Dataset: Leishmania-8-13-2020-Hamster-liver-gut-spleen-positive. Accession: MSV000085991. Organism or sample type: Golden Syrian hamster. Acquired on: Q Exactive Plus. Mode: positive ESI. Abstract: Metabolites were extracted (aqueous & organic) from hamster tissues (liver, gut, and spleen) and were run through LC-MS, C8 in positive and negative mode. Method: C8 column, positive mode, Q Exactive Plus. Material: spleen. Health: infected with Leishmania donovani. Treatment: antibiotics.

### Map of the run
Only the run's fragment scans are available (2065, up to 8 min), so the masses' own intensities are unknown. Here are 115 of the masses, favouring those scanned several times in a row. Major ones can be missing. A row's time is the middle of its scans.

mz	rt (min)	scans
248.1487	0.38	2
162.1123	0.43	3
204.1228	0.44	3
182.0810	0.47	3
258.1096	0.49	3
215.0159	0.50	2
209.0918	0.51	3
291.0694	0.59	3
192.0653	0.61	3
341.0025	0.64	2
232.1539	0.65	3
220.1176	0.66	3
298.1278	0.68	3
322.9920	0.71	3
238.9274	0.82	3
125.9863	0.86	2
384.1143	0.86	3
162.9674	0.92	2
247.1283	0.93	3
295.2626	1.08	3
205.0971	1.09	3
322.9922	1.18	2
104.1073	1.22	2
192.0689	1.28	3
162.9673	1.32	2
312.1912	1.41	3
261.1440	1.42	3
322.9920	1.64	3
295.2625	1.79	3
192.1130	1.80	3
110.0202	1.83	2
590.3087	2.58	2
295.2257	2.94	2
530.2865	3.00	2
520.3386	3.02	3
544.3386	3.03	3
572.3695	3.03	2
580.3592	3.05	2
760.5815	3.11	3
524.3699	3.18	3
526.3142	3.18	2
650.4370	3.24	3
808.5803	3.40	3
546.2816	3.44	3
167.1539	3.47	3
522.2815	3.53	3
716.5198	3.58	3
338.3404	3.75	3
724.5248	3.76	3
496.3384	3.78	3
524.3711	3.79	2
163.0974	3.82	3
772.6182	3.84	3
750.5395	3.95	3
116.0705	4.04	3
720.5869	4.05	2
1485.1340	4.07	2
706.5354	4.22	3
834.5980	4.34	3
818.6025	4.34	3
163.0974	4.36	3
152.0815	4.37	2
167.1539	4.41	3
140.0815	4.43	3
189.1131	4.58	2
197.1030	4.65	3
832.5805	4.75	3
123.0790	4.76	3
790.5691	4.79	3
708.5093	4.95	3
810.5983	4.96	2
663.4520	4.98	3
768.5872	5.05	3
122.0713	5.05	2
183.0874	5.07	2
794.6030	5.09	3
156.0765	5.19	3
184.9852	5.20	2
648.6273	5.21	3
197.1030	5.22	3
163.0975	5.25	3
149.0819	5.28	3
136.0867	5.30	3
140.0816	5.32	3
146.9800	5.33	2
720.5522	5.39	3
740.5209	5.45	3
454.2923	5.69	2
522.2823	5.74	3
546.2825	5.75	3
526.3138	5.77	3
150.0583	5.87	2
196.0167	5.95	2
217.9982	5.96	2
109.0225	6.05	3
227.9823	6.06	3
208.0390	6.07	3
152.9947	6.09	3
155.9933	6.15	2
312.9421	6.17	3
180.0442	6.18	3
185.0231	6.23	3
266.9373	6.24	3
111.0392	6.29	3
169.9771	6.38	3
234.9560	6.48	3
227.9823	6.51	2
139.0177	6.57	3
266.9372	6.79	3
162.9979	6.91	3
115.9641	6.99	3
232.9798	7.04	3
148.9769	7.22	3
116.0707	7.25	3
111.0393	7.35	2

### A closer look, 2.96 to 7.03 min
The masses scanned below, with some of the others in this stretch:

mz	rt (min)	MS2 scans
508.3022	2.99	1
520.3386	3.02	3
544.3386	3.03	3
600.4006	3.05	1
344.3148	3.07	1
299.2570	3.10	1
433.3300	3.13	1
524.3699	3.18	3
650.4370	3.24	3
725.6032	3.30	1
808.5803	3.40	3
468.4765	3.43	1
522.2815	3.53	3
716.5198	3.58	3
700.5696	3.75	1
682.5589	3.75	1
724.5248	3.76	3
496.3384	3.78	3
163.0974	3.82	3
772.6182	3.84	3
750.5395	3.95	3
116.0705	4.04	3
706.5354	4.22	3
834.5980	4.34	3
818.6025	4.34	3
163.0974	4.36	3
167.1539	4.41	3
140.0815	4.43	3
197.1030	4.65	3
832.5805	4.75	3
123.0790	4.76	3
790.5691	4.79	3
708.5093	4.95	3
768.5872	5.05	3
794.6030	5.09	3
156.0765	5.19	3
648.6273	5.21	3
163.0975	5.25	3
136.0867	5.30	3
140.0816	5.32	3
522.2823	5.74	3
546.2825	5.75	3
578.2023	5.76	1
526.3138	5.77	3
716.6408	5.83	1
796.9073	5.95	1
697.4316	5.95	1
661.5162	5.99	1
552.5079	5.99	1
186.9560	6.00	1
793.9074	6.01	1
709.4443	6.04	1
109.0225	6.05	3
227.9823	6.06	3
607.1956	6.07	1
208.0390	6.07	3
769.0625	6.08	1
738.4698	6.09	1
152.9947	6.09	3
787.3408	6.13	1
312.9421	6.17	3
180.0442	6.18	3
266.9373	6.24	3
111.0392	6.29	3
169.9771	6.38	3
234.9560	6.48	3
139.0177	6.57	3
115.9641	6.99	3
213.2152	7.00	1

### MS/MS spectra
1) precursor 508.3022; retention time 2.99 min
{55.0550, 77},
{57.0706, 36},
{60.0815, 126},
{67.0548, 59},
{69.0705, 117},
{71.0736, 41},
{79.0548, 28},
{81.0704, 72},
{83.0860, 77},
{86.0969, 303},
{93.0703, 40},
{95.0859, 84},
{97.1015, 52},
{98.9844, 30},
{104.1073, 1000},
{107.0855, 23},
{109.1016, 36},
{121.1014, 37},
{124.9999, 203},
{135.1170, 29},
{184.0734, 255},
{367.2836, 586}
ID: The ion is C24H47NO8P+.
Annotated peaks:
55.0550 = C4H7+
60.0815 = C3H10N+
67.0548 = C5H7+
69.0705 = C5H9+
81.0704 = C6H9+
83.0860 = C6H11+
86.0969 = C5H12N+
95.0859 = C7H11+
97.1015 = C7H13+
104.1073 = C5H14NO+
124.9999 = C2H6O4P+
184.0734 = C5H15NO4P+
367.2836 = C22H39O4+

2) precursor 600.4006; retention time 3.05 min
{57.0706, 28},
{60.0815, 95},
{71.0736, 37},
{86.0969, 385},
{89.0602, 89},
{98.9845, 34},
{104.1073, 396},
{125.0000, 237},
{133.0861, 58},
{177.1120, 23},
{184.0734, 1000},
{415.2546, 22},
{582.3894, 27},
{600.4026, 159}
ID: Fragments are those of a lysophosphatidylcholine. Mass fits LPC 24:4, C32H58NO7P, as [M+H]+.
Annotated peaks:
60.0815 = C3H10N+
86.0969 = C5H12N+
104.1073 = C5H14NO+
125.0000 = C2H6O4P+
184.0734 = C5H15NO4P+
600.4026 = C32H59NO7P+ precursor

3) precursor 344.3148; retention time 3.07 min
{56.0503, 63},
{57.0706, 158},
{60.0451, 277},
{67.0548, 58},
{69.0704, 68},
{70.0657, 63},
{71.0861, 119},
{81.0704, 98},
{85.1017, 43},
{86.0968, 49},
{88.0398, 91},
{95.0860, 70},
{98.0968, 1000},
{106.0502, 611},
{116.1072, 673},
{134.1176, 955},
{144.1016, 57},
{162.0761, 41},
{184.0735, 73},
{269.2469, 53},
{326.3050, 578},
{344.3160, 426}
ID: C20H42NO3+; most likely C20H41NO3 as [M+H]+. No structure assigned. Class: Fatty Acyls.
Annotated peaks:
56.0503 = C3H6N+
57.0706 = C4H9+
60.0451 = C2H6NO+
67.0548 = C5H7+
69.0704 = C5H9+
70.0657 = C4H8N+
71.0861 = C5H11+
81.0704 = C6H9+
85.1017 = C6H13+
86.0968 = C5H12N+
88.0398 = C3H6NO2+
95.0860 = C7H11+
98.0968 = C6H12N+
106.0502 = C3H8NO3+
116.1072 = C6H14NO+
134.1176 = C6H16NO2+
144.1016 = C7H14NO2+
269.2469 = C17H33O2+
326.3050 = C20H40NO2+
344.3160 = C20H42NO3+ precursor
Candidates for C20H41NO3 [M+H]+, with the chance of each:
N,N-bis(2-hydroxypropyl)tetradecanamide, CCCCCCCCCCCCCC(=O)N(CC(C)O)CC(C)O: 45%
something else: 55%

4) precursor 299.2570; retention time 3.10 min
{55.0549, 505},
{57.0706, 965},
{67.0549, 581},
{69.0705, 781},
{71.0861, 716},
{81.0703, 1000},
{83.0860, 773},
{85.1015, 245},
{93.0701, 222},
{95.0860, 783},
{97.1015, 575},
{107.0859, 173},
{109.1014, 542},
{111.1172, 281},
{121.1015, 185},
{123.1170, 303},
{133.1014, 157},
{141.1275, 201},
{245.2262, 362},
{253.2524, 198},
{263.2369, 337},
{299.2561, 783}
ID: Putatively 9,10-Dihydroxystearic acid (C18H36O4, [M+H-H2O]+): CCCCCCCCC(O)C(O)CCCCCCCC(=O)O The spectrum does not place double bonds or branches. Belongs to Lipids and lipid-like molecules > Fatty Acyls.
Annotated peaks:
55.0549 = C4H7+
57.0706 = C4H9+
67.0549 = C5H7+
69.0705 = C5H9+
71.0861 = C5H11+
81.0703 = C6H9+
83.0860 = C6H11+
85.1015 = C6H13+
95.0860 = C7H11+
97.1015 = C7H13+
109.1014 = C8H13+
111.1172 = C8H15+
123.1170 = C9H15+
133.1014 = C10H13+
141.1275 = C9H17O+
245.2262 = C18H29+
253.2524 = C17H33O+
263.2369 = C18H31O+
299.2561 = C18H35O3+ precursor

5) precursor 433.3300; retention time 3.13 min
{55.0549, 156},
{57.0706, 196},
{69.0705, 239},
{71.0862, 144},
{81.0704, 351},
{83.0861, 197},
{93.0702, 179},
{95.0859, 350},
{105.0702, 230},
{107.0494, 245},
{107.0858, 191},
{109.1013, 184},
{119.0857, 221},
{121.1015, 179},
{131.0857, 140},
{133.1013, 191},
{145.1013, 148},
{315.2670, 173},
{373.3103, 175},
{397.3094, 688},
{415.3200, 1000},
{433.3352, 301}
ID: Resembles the [M+H]+ spectrum of cholestan-6-oxo-3,5-diol (LMST01010126) (CC(C)CCCC(C)C1CCC2C3CC(=O)C4(O)CC(O)CCC4(C)C3CCC12C, m/z 419.3520); the precursor differs by +O -H2. That gives C27H44O4 ([M+H]+). The scaffold is a hypothesis.
Annotated peaks:
55.0549 = C4H7+
57.0706 = C4H9+
69.0705 = C5H9+
71.0862 = C5H11+
81.0704 = C6H9+
83.0861 = C6H11+
93.0702 = C7H9+
95.0859 = C7H11+
105.0702 = C8H9+
107.0494 = C7H7O+
107.0858 = C8H11+
109.1013 = C8H13+
119.0857 = C9H11+
121.1015 = C9H13+
131.0857 = C10H11+
133.1013 = C10H13+
145.1013 = C11H13+
397.3094 = C27H41O2+
415.3200 = C27H43O3+
433.3352 = C27H45O4+ precursor

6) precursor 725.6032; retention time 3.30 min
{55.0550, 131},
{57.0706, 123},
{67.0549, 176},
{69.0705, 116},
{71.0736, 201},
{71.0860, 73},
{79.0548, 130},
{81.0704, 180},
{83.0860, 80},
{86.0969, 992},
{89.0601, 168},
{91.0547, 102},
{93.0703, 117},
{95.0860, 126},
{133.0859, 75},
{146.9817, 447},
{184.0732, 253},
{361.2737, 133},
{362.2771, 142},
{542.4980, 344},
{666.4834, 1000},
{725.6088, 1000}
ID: By mass alone: 95.0860 C7H11+, 93.0703 C7H9+, 91.0547 C7H7+, 89.0601 C4H9O2+, 86.0969 C5H12N+, 83.0860 C6H11+, 81.0704 C6H9+, 79.0548 C6H7+, 71.0860 C5H11+, 69.0705 C5H9+, 67.0549 C5H7+, 57.0706 C4H9+, 55.0550 C4H7+. Commonly read as 89.0601 (polyethylene glycol unit), though other structures fit. No formula scored well. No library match.

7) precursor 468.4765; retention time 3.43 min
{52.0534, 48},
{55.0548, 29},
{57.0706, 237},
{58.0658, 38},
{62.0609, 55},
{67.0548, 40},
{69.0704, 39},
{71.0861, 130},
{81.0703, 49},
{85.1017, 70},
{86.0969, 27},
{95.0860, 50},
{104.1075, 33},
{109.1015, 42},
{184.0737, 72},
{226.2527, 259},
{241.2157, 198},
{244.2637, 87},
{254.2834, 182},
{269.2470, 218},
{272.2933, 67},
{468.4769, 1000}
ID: Formula candidates: C30H62NO2+ 0.81. Top candidate: [M+H]+ of C30H61NO2. Under C30H62NO2+: fragments: 269.2470 C17H33O2+, 244.2637 C15H34NO+, 241.2157 C15H29O2+, 226.2527 C15H32N+, 109.1015 C8H13+, 104.1075 C5H14NO+, 95.0860 C7H11+, 86.0969 C5H12N+, 85.1017 C6H13+, 81.0703 C6H9+, 71.0861 C5H11+, 69.0704 C5H9+, 67.0548 C5H7+, 62.0609 C2H8NO+, 58.0658 C3H8N+, 57.0706 C4H9+, 55.0548 C4H7+. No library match.

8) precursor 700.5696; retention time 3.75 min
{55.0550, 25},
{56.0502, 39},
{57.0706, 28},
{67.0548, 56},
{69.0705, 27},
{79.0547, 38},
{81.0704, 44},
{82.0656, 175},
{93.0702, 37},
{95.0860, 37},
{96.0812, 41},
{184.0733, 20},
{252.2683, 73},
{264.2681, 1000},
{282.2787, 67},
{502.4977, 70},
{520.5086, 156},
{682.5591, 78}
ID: HexCer 18:1;O2/16:0, C40H77NO8, [M+H]+; hexosylceramide by its class-specific fragments.
Annotated peaks:
67.0548 = C5H7+
81.0704 = C6H9+
82.0656 = C5H8N+
96.0812 = C6H10N+
252.2683 = C17H34N+
264.2681 = C18H34N+
282.2787 = C18H36NO+
502.4977 = C34H64NO+
520.5086 = C34H66NO2+

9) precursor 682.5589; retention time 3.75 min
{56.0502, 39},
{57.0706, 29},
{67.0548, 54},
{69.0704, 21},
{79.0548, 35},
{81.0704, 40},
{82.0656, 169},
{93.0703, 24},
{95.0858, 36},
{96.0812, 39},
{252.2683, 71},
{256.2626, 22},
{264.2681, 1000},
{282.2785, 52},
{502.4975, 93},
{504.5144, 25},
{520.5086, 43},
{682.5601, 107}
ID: Elutes with scan 8, and the two masses fit one molecule, C40H77NO8, as [M+H]+ there and [M+H-H2O]+ here. A weak lead: HexCer 34:1;O2, C40H77NO8, [M+H-H2O]+. Another ion of the same compound would help confirm this.
Annotated peaks:
67.0548 = C5H7+
81.0704 = C6H9+
82.0656 = C5H8N+
252.2683 = C17H34N+
264.2681 = C18H34N+
282.2785 = C18H36NO+
502.4975 = C34H64NO+
520.5086 = C34H66NO2+
682.5601 = C40H76NO7+ precursor

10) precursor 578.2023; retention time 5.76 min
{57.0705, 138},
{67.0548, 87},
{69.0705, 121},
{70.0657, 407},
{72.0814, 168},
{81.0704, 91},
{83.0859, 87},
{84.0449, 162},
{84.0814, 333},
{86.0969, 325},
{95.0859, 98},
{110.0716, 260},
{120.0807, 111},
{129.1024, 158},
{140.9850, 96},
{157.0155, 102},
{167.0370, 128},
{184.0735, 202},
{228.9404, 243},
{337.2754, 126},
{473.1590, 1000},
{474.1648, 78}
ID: By mass alone: 120.0807 C8H10N+, 95.0859 C7H11+, 86.0969 C5H12N+, 84.0814 C5H10N+, 84.0449 C4H6NO+, 83.0859 C6H11+, 81.0704 C6H9+, 72.0814 C4H10N+, 70.0657 C4H8N+, 69.0705 C5H9+, 67.0548 C5H7+, 57.0705 C4H9+. Commonly read as 84.0814 (lysine or pipecolate immonium), 84.0449 (glutamate or glutamine fragment), 70.0657 (proline immonium), though other structures fit. No formula scored well. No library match.

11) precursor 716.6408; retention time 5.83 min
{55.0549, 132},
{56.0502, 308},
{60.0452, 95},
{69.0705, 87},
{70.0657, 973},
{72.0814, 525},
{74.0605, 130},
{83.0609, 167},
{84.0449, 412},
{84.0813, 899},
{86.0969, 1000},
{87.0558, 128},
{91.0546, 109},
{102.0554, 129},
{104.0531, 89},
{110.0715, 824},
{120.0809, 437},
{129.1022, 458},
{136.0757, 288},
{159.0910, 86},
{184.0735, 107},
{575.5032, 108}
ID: By mass alone: 120.0809 C8H10N+, 110.0715 C5H8N3+, 102.0554 C4H8NO2+, 91.0546 C7H7+, 87.0558 C3H7N2O+, 86.0969 C5H12N+, 84.0813 C5H10N+, 84.0449 C4H6NO+, 83.0609 C4H7N2+, 74.0605 C3H8NO+, 72.0814 C4H10N+, 70.0657 C4H8N+, 69.0705 C5H9+, 60.0452 C2H6NO+, 56.0502 C3H6N+, 55.0549 C4H7+. Commonly read as 120.0809 (phenylalanine immonium), 110.0715 (histidine immonium), 84.0813 (lysine or pipecolate immonium), though other structures fit. No formula scored well. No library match.

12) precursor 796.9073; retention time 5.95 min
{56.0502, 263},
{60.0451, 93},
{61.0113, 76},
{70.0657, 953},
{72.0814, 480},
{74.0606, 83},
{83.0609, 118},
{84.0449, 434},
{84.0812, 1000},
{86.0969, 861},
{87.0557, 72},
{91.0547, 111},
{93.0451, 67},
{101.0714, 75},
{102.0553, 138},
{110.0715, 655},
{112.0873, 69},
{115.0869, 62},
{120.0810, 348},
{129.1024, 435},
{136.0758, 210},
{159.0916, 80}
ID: By mass alone: 159.0916 C10H11N2+, 120.0810 C8H10N+, 115.0869 C5H11N2O+, 110.0715 C5H8N3+, 102.0553 C4H8NO2+, 101.0714 C4H9N2O+, 93.0451 C5H5N2+, 91.0547 C7H7+, 87.0557 C3H7N2O+, 86.0969 C5H12N+, 84.0812 C5H10N+, 84.0449 C4H6NO+, 83.0609 C4H7N2+, 74.0606 C3H8NO+, 72.0814 C4H10N+, 70.0657 C4H8N+, 60.0451 C2H6NO+, 56.0502 C3H6N+. Commonly read as 120.0810 (phenylalanine immonium), 110.0715 (histidine immonium), 84.0812 (lysine or pipecolate immonium), though other structures fit. No formula scored well. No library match.

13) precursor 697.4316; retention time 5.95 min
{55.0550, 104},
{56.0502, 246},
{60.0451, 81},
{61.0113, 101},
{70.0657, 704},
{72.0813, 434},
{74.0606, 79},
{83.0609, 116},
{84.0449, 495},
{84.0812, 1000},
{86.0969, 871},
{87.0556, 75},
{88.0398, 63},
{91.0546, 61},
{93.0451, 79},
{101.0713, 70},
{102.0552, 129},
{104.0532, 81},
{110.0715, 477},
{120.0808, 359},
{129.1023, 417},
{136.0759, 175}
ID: By mass alone: 120.0808 C8H10N+, 110.0715 C5H8N3+, 102.0552 C4H8NO2+, 101.0713 C4H9N2O+, 93.0451 C5H5N2+, 91.0546 C7H7+, 88.0398 C3H6NO2+, 87.0556 C3H7N2O+, 86.0969 C5H12N+, 84.0812 C5H10N+, 84.0449 C4H6NO+, 83.0609 C4H7N2+, 74.0606 C3H8NO+, 72.0813 C4H10N+, 70.0657 C4H8N+, 60.0451 C2H6NO+, 56.0502 C3H6N+, 55.0550 C4H7+. Commonly read as 120.0808 (phenylalanine immonium), 110.0715 (histidine immonium), 86.0969 (leucine or isoleucine immonium), though other structures fit. No formula scored well. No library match.

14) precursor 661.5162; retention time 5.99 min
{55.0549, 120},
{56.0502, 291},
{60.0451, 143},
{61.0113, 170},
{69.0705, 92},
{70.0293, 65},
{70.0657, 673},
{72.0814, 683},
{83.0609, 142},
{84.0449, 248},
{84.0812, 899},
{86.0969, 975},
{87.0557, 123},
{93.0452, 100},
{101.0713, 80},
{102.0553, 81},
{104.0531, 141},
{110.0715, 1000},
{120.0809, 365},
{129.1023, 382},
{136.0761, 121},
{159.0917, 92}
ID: By mass alone: 159.0917 C10H11N2+, 120.0809 C8H10N+, 110.0715 C5H8N3+, 102.0553 C4H8NO2+, 101.0713 C4H9N2O+, 93.0452 C5H5N2+, 87.0557 C3H7N2O+, 86.0969 C5H12N+, 84.0812 C5H10N+, 84.0449 C4H6NO+, 83.0609 C4H7N2+, 72.0814 C4H10N+, 70.0657 C4H8N+, 70.0293 C3H4NO+, 69.0705 C5H9+, 60.0451 C2H6NO+, 56.0502 C3H6N+, 55.0549 C4H7+. Commonly read as 120.0809 (phenylalanine immonium), 110.0715 (histidine immonium), 86.0969 (leucine or isoleucine immonium), though other structures fit. No formula scored well. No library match.

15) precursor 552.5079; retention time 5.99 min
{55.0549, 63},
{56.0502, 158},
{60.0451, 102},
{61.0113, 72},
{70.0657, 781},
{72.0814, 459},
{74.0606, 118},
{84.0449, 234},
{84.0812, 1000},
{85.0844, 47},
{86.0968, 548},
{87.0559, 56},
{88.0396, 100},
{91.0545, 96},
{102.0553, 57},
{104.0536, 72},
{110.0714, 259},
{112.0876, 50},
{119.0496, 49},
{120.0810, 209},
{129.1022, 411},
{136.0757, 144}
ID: By mass alone: 120.0810 C8H10N+, 110.0714 C5H8N3+, 102.0553 C4H8NO2+, 91.0545 C7H7+, 88.0396 C3H6NO2+, 87.0559 C3H7N2O+, 86.0968 C5H12N+, 84.0812 C5H10N+, 84.0449 C4H6NO+, 74.0606 C3H8NO+, 72.0814 C4H10N+, 70.0657 C4H8N+, 60.0451 C2H6NO+, 56.0502 C3H6N+, 55.0549 C4H7+. Commonly read as 120.0810 (phenylalanine immonium), 110.0714 (histidine immonium), 86.0968 (leucine or isoleucine immonium), though other structures fit. Formula candidates: C33H66N3O3+ 0.11. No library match.

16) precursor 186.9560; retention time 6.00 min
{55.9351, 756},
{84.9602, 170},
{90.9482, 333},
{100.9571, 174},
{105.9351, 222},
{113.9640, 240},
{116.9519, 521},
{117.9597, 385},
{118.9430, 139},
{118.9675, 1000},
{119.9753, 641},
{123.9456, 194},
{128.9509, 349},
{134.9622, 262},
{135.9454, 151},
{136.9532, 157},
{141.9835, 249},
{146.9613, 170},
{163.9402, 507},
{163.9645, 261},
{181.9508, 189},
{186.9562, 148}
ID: Reads as inorganic or metal-containing ion.

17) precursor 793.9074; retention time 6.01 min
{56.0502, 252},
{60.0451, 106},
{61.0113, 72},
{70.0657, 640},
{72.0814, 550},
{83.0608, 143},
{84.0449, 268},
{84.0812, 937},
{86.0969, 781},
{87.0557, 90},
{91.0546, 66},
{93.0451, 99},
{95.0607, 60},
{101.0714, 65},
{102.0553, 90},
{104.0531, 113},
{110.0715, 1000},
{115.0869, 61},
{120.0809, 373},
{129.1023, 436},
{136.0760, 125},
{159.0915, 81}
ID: By mass alone: 159.0915 C10H11N2+, 120.0809 C8H10N+, 115.0869 C5H11N2O+, 110.0715 C5H8N3+, 102.0553 C4H8NO2+, 101.0714 C4H9N2O+, 95.0607 C5H7N2+, 93.0451 C5H5N2+, 91.0546 C7H7+, 87.0557 C3H7N2O+, 86.0969 C5H12N+, 84.0812 C5H10N+, 84.0449 C4H6NO+, 83.0608 C4H7N2+, 72.0814 C4H10N+, 70.0657 C4H8N+, 60.0451 C2H6NO+, 56.0502 C3H6N+. Commonly read as 120.0809 (phenylalanine immonium), 110.0715 (histidine immonium), 86.0969 (leucine or isoleucine immonium), though other structures fit. No formula scored well. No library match.

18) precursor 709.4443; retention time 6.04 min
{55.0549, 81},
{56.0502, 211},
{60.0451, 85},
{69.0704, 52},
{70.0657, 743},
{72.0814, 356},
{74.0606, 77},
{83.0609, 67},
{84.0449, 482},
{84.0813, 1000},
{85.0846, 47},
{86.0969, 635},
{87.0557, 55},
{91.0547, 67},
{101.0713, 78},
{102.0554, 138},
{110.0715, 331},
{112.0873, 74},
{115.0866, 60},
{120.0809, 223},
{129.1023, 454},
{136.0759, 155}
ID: By mass alone: 120.0809 C8H10N+, 115.0866 C5H11N2O+, 110.0715 C5H8N3+, 102.0554 C4H8NO2+, 101.0713 C4H9N2O+, 91.0547 C7H7+, 87.0557 C3H7N2O+, 86.0969 C5H12N+, 84.0813 C5H10N+, 84.0449 C4H6NO+, 83.0609 C4H7N2+, 74.0606 C3H8NO+, 72.0814 C4H10N+, 70.0657 C4H8N+, 69.0704 C5H9+, 60.0451 C2H6NO+, 56.0502 C3H6N+, 55.0549 C4H7+. Commonly read as 120.0809 (phenylalanine immonium), 110.0715 (histidine immonium), 86.0969 (leucine or isoleucine immonium), though other structures fit. No formula scored well. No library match.

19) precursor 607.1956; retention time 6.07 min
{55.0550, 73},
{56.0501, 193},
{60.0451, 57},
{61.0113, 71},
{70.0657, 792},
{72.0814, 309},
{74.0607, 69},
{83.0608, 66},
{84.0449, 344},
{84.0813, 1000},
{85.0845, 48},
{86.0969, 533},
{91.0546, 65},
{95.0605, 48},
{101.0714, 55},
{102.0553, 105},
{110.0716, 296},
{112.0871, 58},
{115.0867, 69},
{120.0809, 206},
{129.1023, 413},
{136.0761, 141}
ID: By mass alone: 120.0809 C8H10N+, 115.0867 C5H11N2O+, 112.0871 C5H10N3+, 102.0553 C4H8NO2+, 101.0714 C4H9N2O+, 91.0546 C7H7+, 86.0969 C5H12N+, 84.0813 C5H10N+, 84.0449 C4H6NO+, 83.0608 C4H7N2+, 74.0607 C3H8NO+, 72.0814 C4H10N+, 70.0657 C4H8N+, 60.0451 C2H6NO+, 56.0501 C3H6N+, 55.0550 C4H7+. Commonly read as 120.0809 (phenylalanine immonium), 86.0969 (leucine or isoleucine immonium), 84.0813 (lysine or pipecolate immonium), though other structures fit. No formula scored well. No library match.

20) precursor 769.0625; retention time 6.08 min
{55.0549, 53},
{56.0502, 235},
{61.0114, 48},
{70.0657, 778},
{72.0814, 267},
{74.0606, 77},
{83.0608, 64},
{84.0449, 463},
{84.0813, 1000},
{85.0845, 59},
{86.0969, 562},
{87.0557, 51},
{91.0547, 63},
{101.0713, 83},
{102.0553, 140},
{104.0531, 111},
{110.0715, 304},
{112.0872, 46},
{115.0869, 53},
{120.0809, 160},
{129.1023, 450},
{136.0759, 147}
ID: By mass alone: 120.0809 C8H10N+, 115.0869 C5H11N2O+, 110.0715 C5H8N3+, 102.0553 C4H8NO2+, 101.0713 C4H9N2O+, 91.0547 C7H7+, 87.0557 C3H7N2O+, 86.0969 C5H12N+, 84.0813 C5H10N+, 84.0449 C4H6NO+, 83.0608 C4H7N2+, 74.0606 C3H8NO+, 72.0814 C4H10N+, 70.0657 C4H8N+, 56.0502 C3H6N+, 55.0549 C4H7+. Commonly read as 120.0809 (phenylalanine immonium), 110.0715 (histidine immonium), 86.0969 (leucine or isoleucine immonium), though other structures fit. No formula scored well. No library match.

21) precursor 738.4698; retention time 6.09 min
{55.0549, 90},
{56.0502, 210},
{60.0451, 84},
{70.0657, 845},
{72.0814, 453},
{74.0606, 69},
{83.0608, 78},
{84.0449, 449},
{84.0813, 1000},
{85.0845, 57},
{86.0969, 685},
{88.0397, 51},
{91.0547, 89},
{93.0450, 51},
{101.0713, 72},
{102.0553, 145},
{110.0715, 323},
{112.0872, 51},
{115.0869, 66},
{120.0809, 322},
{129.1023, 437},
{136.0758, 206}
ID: By mass alone: 120.0809 C8H10N+, 115.0869 C5H11N2O+, 112.0872 C5H10N3+, 110.0715 C5H8N3+, 102.0553 C4H8NO2+, 101.0713 C4H9N2O+, 93.0450 C5H5N2+, 91.0547 C7H7+, 88.0397 C3H6NO2+, 86.0969 C5H12N+, 84.0813 C5H10N+, 84.0449 C4H6NO+, 83.0608 C4H7N2+, 74.0606 C3H8NO+, 72.0814 C4H10N+, 70.0657 C4H8N+, 60.0451 C2H6NO+, 56.0502 C3H6N+, 55.0549 C4H7+. Commonly read as 120.0809 (phenylalanine immonium), 110.0715 (histidine immonium), 86.0969 (leucine or isoleucine immonium), though other structures fit. No formula scored well. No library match.

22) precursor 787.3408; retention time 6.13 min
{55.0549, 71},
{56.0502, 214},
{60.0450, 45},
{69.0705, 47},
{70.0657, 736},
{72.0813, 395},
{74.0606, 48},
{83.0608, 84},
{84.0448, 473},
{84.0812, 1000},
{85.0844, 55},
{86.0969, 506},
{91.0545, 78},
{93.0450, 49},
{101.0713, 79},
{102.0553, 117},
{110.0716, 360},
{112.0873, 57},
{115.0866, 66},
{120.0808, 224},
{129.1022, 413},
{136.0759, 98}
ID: By mass alone: 120.0808 C8H10N+, 115.0866 C5H11N2O+, 102.0553 C4H8NO2+, 101.0713 C4H9N2O+, 91.0545 C7H7+, 86.0969 C5H12N+, 84.0812 C5H10N+, 84.0448 C4H6NO+, 83.0608 C4H7N2+, 72.0813 C4H10N+, 70.0657 C4H8N+, 56.0502 C3H6N+, 55.0549 C4H7+. Commonly read as 120.0808 (phenylalanine immonium), 84.0812 (lysine or pipecolate immonium), 84.0448 (glutamate or glutamine fragment), though other structures fit. No formula scored well. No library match.

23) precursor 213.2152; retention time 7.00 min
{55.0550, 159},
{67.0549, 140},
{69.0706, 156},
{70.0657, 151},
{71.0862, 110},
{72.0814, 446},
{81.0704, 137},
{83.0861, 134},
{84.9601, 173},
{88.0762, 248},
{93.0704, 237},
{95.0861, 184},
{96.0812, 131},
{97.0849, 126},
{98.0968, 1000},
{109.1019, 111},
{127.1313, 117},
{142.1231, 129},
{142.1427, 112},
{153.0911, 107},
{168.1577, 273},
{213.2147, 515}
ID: Neutral losses: C2H7N to 168.1577. No formula scored well. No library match.

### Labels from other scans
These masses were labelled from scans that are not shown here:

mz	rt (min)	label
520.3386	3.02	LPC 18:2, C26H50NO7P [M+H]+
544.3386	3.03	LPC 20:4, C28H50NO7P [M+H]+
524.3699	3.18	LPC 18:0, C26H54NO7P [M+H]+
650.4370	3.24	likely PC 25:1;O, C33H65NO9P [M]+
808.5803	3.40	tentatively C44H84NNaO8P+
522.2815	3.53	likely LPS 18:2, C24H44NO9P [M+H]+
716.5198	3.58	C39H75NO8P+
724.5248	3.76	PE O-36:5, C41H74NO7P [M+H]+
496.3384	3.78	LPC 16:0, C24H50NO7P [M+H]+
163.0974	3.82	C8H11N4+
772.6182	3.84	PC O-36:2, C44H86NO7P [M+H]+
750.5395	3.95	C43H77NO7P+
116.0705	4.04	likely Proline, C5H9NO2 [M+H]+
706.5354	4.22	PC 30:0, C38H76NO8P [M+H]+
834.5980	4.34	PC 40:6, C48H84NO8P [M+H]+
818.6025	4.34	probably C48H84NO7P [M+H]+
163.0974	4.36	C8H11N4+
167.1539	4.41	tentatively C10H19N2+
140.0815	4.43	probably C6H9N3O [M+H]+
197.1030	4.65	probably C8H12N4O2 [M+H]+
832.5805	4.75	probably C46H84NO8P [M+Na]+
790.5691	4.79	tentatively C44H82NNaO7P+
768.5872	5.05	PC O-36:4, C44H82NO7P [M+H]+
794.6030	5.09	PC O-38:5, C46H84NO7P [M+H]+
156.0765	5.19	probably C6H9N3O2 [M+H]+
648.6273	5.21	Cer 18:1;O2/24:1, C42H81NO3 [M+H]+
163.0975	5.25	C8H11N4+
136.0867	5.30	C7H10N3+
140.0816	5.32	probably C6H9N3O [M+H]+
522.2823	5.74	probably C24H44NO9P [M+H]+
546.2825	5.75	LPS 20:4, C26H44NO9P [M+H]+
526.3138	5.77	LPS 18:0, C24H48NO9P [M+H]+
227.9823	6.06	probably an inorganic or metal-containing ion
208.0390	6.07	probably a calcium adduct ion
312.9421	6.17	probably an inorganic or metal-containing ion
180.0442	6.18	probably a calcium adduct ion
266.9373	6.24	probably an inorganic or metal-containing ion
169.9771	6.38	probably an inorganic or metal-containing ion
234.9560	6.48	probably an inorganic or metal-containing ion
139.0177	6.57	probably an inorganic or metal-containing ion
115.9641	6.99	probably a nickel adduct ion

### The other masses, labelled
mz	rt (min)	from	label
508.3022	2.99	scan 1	C24H47NO8P+
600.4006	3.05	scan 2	LPC 24:4, C32H58NO7P [M+H]+
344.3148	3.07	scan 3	probably C20H41NO3 [M+H]+
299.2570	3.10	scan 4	putatively 9,10-Dihydroxystearic acid or an isomer, C18H36O4 [M+H-H2O]+
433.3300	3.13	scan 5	probably C27H44O4 [M+H]+
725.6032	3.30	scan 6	unknown
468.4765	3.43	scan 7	unknown
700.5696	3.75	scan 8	HexCer 18:1;O2/16:0, C40H77NO8 [M+H]+
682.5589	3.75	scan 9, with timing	probably [M+H-H2O]+ of the molecule that gives 700.5696 (HexCer 18:1;O2/16:0)
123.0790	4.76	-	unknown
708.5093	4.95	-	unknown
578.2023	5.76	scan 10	unknown
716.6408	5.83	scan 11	unknown
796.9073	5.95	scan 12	unknown
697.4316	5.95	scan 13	unknown
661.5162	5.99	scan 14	unknown
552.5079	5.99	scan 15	unknown
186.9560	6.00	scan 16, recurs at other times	probably an inorganic or metal-containing ion (perhaps background, or a peak's tail)
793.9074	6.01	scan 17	unknown
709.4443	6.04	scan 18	unknown
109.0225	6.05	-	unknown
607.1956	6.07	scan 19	unknown
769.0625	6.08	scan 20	unknown
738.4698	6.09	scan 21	unknown
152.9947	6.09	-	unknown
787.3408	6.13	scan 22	unknown
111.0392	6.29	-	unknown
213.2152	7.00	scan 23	unknown

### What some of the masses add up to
- At 3.75 min, 2 masses probably come from one molecule, HexCer 18:1;O2/16:0 (C40H77NO8): 700.5696 [M+H]+ and 682.5589 [M+H-H2O]+.